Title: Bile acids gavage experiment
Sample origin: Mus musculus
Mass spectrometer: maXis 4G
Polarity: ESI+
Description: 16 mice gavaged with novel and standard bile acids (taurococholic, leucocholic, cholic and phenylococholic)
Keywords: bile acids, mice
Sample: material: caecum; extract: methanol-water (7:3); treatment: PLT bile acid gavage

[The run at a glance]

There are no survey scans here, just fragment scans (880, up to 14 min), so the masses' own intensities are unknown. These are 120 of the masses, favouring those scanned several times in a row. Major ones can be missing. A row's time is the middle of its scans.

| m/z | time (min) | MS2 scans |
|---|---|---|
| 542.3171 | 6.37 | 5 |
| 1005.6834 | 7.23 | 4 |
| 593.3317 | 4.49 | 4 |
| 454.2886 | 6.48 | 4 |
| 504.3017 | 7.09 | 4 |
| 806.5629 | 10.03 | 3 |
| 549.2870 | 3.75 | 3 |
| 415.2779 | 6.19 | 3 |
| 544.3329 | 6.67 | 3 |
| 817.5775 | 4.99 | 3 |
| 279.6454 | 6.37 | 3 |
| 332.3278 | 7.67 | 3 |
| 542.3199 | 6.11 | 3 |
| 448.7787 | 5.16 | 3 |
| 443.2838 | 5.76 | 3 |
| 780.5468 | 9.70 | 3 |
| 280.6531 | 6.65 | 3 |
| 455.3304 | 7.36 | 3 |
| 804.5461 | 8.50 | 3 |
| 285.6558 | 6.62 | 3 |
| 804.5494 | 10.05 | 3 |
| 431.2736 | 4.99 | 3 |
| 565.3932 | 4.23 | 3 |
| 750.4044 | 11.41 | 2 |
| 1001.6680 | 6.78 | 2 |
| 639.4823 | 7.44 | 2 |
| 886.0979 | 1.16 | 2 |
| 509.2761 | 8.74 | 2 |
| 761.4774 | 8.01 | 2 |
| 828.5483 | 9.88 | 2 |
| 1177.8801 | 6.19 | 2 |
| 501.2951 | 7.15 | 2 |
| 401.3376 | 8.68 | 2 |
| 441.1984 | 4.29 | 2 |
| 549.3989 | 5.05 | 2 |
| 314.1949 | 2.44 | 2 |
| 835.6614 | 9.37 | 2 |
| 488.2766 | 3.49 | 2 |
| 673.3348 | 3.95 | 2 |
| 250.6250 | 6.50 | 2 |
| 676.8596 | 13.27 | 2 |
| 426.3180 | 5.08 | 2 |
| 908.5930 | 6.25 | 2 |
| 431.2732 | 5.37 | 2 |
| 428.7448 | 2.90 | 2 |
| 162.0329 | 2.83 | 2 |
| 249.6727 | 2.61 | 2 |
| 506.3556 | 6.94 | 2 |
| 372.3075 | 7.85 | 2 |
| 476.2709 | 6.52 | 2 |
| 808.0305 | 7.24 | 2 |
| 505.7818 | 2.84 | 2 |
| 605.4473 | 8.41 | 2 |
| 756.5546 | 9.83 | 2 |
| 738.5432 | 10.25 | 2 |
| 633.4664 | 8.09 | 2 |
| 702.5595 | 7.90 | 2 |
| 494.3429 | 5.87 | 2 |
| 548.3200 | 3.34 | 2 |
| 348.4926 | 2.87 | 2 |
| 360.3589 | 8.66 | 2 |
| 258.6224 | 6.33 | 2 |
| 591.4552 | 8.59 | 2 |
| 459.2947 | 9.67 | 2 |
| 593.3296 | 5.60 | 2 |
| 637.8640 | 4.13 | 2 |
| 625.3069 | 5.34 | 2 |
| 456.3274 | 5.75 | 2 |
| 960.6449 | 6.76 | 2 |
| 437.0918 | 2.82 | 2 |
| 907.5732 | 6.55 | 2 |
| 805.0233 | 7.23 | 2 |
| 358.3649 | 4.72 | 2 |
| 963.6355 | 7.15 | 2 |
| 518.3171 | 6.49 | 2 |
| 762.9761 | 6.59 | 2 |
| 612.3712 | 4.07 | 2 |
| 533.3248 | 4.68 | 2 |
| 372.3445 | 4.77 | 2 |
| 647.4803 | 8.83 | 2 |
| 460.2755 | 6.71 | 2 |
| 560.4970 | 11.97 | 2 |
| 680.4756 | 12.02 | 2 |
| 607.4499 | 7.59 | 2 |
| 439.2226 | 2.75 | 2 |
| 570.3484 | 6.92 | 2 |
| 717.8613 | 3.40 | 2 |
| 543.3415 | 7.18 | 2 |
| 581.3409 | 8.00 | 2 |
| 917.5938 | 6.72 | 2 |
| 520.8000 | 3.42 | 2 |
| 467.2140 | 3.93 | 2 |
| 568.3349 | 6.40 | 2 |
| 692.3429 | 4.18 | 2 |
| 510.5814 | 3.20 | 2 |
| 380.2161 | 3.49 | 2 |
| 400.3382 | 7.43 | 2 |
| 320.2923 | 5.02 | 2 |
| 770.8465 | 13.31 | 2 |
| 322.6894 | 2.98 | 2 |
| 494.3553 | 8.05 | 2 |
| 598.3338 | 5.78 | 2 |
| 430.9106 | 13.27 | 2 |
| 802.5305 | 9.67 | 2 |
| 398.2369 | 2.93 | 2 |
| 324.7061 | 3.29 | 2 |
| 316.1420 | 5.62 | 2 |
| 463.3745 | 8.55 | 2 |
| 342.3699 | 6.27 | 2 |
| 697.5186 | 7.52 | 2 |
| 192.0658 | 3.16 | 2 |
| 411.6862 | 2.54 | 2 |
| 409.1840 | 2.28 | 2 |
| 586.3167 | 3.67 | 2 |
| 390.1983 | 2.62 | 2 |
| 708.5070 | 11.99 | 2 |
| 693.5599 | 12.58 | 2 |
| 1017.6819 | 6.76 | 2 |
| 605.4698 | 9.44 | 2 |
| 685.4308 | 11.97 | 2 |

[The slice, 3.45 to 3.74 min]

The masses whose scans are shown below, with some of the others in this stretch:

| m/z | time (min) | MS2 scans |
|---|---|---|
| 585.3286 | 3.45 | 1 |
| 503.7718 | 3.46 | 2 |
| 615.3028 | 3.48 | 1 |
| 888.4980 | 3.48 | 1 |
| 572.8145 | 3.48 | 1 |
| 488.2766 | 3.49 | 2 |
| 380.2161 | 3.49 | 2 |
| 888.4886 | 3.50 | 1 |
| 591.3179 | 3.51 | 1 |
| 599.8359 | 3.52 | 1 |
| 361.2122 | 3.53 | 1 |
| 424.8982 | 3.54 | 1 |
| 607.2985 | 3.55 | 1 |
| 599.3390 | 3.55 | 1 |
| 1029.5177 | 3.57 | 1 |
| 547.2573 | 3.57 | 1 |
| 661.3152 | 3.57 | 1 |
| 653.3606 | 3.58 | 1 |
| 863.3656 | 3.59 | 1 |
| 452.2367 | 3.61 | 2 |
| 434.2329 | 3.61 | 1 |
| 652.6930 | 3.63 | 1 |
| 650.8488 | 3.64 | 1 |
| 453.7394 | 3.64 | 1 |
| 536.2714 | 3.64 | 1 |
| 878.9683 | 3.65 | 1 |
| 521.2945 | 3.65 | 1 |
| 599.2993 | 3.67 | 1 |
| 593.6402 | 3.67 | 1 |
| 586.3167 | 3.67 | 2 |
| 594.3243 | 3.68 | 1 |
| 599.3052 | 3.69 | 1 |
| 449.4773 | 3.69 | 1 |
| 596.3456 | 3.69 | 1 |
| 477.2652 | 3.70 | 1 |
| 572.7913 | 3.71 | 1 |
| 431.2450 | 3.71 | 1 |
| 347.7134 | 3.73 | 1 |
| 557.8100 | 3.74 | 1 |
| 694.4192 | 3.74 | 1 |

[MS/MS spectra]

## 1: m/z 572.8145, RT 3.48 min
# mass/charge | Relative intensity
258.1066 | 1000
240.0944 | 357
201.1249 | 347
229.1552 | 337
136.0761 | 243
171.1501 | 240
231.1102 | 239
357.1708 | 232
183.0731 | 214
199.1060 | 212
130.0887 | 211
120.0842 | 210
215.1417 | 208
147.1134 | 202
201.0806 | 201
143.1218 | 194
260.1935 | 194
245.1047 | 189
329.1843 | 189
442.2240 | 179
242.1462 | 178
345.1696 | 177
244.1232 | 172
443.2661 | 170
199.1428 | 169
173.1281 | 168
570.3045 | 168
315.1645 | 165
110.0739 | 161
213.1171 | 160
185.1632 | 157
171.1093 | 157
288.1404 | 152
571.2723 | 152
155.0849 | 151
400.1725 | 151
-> By mass alone: 171.1501 C9H19N2O+, 147.1134 C6H15N2O2+, 136.0761 C8H10NO+. Often a marker: 136.0761 (tyrosine immonium); isomers are possible. Formula: undetermined. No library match.

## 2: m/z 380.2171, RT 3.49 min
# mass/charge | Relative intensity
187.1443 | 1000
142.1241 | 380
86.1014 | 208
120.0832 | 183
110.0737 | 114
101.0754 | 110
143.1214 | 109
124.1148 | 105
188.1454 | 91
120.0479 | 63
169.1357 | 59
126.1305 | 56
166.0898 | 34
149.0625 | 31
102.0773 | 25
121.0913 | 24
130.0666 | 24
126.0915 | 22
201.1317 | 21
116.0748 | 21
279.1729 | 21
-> Likely formula C19H29N3O5 ([M+H]+, ion C19H30N3O5+). Confidence 0.90. Likely class: Polypeptides.
Annotated peaks:
- 187.1443: C9H19N2O2+
Possible structures for C19H29N3O5 [M+H]+ (probability):
- Thr-Leu-Phe, CC(C)CC(NC(=O)C(N)C(C)O)C(=O)NC(Cc1ccccc1)C(=O)O (12%)
- Thr-Ile-Phe, CCC(C)C(NC(=O)C(N)C(C)O)C(=O)NC(Cc1ccccc1)C(=O)O (11%)
- none of these (77%)

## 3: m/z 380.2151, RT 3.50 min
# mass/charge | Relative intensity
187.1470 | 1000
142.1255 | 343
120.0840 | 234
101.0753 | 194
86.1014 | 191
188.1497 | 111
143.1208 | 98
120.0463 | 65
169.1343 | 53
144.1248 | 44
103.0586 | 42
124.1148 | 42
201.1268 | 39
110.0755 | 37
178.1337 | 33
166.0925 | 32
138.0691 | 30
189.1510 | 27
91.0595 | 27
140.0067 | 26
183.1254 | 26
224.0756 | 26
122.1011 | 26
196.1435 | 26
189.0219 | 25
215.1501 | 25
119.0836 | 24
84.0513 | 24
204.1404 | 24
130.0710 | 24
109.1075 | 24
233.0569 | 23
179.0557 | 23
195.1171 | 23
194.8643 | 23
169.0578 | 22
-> Composition C19H30N3O5+; not identified further. Much of the strong signal is not assigned to this ion.

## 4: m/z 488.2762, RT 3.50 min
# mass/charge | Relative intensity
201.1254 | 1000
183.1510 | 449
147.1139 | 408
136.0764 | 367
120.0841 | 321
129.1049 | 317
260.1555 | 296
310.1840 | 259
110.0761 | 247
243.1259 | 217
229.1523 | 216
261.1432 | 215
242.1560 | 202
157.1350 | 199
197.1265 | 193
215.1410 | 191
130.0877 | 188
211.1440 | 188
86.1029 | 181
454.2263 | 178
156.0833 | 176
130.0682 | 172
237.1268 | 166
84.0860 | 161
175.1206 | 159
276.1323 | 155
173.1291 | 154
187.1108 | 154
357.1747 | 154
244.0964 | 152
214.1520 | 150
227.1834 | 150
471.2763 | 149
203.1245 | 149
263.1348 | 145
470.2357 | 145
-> By mass alone: 173.1291 C8H17N2O2+, 136.0764 C8H10NO+. Often a marker: 136.0764 (tyrosine immonium); isomers are possible. Formula: undetermined. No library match.

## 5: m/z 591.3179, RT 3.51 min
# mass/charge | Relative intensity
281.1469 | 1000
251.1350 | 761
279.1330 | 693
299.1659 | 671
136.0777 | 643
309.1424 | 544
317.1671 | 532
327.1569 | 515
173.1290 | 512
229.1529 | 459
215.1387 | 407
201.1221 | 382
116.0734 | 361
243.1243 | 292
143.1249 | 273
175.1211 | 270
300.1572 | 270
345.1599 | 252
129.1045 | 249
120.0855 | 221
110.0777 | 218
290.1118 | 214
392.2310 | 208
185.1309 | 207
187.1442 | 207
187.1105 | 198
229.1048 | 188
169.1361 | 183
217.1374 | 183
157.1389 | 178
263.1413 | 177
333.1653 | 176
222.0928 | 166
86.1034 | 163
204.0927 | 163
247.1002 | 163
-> Best ion formula, uncertain: C26H47N4O11+. A better scan would help confirm this. Confidence 0.73.
Annotated peaks:
- 173.1290: C8H17N2O2+
- 187.1105: C11H13N3+•
- 187.1442: C9H19N2O2+
- 215.1387: C10H19N2O3+
- 222.0928: C15H12NO+
- 229.1048: C6H17N2O7+
- 247.1002: C17H13NO+•
- 251.1350: C8H19N4O5+
- 263.1413: C17H17N3+•
- 281.1469: C9H21N4O6+
- 290.1118: C11H18N2O7+•
- 299.1659: C19H23O3+
- 300.1572: C13H22N3O5+
- 309.1424: C10H21N4O7+
- 327.1569: C15H23N2O6+
- 333.1653: C14H25N2O7+
- 392.2310: C21H32N2O5+•

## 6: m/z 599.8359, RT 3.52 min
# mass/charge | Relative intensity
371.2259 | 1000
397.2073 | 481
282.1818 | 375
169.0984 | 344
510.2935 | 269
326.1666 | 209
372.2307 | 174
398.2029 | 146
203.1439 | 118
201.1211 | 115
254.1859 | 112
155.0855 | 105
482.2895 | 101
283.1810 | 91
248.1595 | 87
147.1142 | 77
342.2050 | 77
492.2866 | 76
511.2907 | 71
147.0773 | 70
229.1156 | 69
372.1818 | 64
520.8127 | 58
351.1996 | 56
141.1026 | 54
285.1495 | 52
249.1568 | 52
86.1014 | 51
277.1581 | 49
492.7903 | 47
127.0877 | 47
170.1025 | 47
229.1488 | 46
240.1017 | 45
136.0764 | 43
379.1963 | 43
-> By mass alone: 155.0855 C12H11+, 141.1026 C7H13N2O+. Formula: undetermined. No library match.

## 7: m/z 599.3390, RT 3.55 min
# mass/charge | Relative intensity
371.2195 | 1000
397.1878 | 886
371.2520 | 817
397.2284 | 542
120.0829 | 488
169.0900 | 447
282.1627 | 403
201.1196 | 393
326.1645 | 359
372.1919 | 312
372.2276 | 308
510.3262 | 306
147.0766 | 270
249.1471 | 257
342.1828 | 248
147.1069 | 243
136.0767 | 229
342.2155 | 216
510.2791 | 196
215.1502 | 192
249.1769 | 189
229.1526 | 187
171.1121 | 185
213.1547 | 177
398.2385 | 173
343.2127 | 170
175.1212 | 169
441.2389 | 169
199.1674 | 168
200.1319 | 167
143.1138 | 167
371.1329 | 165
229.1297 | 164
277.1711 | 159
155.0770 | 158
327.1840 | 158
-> By mass alone: 147.0766 C5H11N2O3+, 136.0767 C8H10NO+. Often a marker: 136.0767 (tyrosine immonium); isomers are possible. Formula: undetermined. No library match.

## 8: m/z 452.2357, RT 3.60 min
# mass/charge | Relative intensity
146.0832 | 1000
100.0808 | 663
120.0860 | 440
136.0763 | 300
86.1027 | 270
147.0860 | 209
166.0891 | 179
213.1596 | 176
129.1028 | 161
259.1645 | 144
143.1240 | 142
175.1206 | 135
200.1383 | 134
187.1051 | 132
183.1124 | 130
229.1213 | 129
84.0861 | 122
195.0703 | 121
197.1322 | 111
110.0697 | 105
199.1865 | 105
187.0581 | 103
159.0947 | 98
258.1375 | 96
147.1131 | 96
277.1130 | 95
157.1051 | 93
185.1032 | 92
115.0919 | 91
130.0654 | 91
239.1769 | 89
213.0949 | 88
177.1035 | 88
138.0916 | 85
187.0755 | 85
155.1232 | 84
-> Best ion formula, uncertain: C22H34N3O7+. A better scan would help confirm this.

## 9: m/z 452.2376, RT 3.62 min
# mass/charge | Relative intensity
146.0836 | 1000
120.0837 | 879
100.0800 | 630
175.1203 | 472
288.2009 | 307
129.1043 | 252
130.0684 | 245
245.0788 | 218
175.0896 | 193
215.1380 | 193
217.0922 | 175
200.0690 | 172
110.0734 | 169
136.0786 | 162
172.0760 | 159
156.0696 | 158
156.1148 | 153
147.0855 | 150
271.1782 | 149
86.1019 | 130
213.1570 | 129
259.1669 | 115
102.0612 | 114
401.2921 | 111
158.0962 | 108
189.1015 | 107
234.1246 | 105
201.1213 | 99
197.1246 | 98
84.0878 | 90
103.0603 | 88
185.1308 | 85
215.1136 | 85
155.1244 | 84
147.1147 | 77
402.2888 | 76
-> Best ion formula, uncertain: C22H34N3O7+. A better scan would help confirm this.

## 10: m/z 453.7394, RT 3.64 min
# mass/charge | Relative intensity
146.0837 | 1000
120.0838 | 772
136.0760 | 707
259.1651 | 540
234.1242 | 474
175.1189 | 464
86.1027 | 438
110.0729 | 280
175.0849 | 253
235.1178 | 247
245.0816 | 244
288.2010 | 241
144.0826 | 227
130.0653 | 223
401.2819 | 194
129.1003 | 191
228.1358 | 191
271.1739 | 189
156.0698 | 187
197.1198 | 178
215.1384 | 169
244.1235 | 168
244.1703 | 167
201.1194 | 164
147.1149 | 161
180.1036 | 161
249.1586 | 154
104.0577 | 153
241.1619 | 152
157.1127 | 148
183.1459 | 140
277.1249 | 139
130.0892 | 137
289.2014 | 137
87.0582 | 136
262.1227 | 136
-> By mass alone: 136.0760 C8H10NO+, 130.0653 C9H8N+. Often a marker: 136.0760 (tyrosine immonium), 130.0653 (indole methylene); isomers are possible. Formula: undetermined. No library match.

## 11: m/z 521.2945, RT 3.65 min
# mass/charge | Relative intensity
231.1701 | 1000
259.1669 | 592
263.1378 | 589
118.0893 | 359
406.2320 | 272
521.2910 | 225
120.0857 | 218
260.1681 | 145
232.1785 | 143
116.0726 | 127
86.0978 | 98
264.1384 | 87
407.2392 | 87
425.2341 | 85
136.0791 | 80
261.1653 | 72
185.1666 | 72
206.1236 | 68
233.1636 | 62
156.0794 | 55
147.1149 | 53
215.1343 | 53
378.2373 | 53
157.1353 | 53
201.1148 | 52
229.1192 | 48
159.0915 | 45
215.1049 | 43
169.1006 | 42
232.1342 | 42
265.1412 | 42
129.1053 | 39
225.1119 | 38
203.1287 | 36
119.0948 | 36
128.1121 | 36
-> Likely formula C26H40N4O7 ([M+H]+, ion C26H41N4O7+). Confidence 0.83. Likely class: Carboxylic acids and derivatives. A better scan would help confirm this.
Annotated peaks:
- 159.0915: C10H11N2+
- 201.1148: C11H13N4+
- 229.1192: C10H17N2O4+
- 231.1701: C11H23N2O3+
- 232.1342: C14H18NO2+
- 259.1669: C12H23N2O4+
- 261.1653: C20H21+

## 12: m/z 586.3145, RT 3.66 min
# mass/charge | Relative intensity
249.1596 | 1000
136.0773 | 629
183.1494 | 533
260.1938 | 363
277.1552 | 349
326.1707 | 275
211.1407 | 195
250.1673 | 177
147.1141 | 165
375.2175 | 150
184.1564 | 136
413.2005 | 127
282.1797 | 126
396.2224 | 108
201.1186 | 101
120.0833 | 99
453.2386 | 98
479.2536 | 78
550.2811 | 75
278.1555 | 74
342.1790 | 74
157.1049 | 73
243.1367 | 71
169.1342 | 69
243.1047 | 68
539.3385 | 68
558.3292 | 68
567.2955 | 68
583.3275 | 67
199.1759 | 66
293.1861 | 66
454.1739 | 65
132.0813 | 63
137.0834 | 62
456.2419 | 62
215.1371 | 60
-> By mass alone: 169.1342 C9H17N2O+, 132.0813 C9H10N+. Formula: undetermined. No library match.

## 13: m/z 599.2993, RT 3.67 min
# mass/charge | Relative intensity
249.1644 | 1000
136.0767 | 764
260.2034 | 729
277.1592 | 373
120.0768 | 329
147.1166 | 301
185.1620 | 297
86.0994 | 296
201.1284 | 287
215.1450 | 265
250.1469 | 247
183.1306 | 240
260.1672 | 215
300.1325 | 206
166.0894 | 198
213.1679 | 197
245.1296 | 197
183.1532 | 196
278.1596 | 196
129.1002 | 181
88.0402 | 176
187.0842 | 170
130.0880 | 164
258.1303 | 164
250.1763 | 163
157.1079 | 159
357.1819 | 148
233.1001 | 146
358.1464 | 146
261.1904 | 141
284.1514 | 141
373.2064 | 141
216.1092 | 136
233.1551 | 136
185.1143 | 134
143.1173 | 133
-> By mass alone: 147.1166 C11H15+, 136.0767 C8H10NO+, 88.0402 C3H6NO2+. Often a marker: 136.0767 (tyrosine immonium); isomers are possible. Formula: undetermined. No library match.

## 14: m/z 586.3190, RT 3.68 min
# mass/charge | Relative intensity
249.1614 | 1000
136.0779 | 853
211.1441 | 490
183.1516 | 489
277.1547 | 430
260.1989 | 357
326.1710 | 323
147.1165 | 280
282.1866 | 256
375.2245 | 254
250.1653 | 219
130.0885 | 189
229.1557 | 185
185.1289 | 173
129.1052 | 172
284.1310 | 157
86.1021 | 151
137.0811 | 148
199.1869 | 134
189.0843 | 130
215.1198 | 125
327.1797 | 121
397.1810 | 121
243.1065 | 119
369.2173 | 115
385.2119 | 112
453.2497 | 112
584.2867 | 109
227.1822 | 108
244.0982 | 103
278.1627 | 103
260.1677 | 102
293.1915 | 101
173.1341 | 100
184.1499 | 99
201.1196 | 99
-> Best ion formula, uncertain: C30H44N5O7+. Confidence 0.79.
Annotated peaks:
- 147.1165: C11H15+
- 185.1289: C9H17N2O2+
- 211.1441: C11H19N2O2+
- 229.1557: C11H21N2O3+
- 244.0982: C14H14NO3+
- 249.1614: C14H21N2O2+
- 277.1547: C15H21N2O3+
- 278.1627: C13H20N5O2+
- 282.1866: C19H24NO+
- 284.1310: C20H16N2+•
- 293.1915: C21H25O+
- 326.1710: C15H24N3O5+
- 369.2173: C22H29N2O3+
- 375.2245: C16H31N4O6+
- 397.1810: C27H25O3+
- 453.2497: C25H33N4O4+

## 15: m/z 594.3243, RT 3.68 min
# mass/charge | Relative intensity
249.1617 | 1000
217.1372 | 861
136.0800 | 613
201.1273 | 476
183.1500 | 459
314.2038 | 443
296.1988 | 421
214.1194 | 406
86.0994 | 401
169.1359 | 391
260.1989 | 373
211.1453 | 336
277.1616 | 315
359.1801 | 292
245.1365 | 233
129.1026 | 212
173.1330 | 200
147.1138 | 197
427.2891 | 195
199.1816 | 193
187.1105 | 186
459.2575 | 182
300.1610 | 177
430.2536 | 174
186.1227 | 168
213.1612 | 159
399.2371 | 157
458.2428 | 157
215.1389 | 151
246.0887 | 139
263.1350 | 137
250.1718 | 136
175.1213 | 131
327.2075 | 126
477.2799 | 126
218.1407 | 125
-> By mass alone: 173.1330 C13H17+, 129.1026 C6H13N2O+. Formula: undetermined. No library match.

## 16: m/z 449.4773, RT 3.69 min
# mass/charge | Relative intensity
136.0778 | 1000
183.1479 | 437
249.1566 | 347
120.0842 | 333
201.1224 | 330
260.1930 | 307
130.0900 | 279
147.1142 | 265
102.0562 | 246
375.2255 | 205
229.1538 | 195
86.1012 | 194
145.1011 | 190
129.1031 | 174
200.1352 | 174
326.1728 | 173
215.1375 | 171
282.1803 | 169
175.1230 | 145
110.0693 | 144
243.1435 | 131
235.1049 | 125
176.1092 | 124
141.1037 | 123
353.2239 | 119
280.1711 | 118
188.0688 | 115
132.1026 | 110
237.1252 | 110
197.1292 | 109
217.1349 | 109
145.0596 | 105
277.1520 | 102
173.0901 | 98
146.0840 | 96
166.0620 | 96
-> By mass alone: 145.1011 C11H13+, 132.1026 C6H14NO2+, 129.1031 C6H13N2O+. Formula: undetermined. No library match.

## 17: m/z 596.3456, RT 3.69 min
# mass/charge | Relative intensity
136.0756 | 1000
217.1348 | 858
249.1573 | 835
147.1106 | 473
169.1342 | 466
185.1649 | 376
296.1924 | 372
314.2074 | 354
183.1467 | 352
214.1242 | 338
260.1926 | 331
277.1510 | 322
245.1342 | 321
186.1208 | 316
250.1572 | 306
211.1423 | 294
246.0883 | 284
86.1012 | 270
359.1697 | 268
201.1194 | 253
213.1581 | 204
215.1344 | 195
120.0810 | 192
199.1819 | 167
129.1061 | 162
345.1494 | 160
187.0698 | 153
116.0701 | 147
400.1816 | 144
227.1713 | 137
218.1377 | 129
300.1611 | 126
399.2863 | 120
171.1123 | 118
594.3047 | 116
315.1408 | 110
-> By mass alone: 169.1342 C9H17N2O+, 120.0810 C8H10N+. Often a marker: 120.0810 (phenylalanine immonium); isomers are possible. Formula: undetermined. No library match.

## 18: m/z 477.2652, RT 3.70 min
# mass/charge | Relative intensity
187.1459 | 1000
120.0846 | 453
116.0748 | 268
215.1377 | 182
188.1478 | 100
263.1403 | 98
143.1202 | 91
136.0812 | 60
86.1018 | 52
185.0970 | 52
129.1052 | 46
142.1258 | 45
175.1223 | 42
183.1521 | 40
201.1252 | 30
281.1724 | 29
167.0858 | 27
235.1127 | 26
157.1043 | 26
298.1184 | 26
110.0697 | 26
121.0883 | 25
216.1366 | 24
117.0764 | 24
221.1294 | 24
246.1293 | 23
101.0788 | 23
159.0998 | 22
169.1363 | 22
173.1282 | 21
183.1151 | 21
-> Composition C24H37N4O6+; not identified further. A better scan would help confirm this.

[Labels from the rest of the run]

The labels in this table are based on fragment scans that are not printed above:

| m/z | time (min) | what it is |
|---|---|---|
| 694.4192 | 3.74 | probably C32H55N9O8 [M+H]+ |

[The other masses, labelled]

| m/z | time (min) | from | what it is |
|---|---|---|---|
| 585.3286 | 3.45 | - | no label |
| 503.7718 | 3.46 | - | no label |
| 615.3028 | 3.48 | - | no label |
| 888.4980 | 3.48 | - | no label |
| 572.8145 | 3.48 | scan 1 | no label |
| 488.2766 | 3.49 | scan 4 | no label |
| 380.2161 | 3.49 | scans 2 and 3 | probably C19H29N3O5 [M+H]+ |
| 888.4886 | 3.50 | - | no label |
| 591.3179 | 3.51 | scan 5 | tentatively C26H47N4O11+ |
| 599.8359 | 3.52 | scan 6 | no label |
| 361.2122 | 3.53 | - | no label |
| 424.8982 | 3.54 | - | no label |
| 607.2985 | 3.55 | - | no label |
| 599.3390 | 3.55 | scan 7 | no label |
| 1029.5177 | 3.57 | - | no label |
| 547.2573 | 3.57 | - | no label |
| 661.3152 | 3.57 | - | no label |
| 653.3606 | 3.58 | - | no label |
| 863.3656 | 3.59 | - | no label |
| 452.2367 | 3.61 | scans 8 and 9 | tentatively C22H34N3O7+ |
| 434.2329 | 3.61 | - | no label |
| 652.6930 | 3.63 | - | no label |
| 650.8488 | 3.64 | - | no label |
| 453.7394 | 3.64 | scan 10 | no label |
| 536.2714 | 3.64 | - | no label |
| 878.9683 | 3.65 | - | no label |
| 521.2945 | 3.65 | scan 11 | probably C26H40N4O7 [M+H]+ |
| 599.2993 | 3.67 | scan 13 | no label |
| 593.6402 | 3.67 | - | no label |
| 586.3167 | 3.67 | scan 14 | tentatively C30H44N5O7+ |
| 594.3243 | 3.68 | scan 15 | no label |
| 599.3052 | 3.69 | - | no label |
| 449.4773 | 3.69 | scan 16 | no label |
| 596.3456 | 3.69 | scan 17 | no label |
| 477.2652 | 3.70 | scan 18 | probably C24H37N4O6+ |
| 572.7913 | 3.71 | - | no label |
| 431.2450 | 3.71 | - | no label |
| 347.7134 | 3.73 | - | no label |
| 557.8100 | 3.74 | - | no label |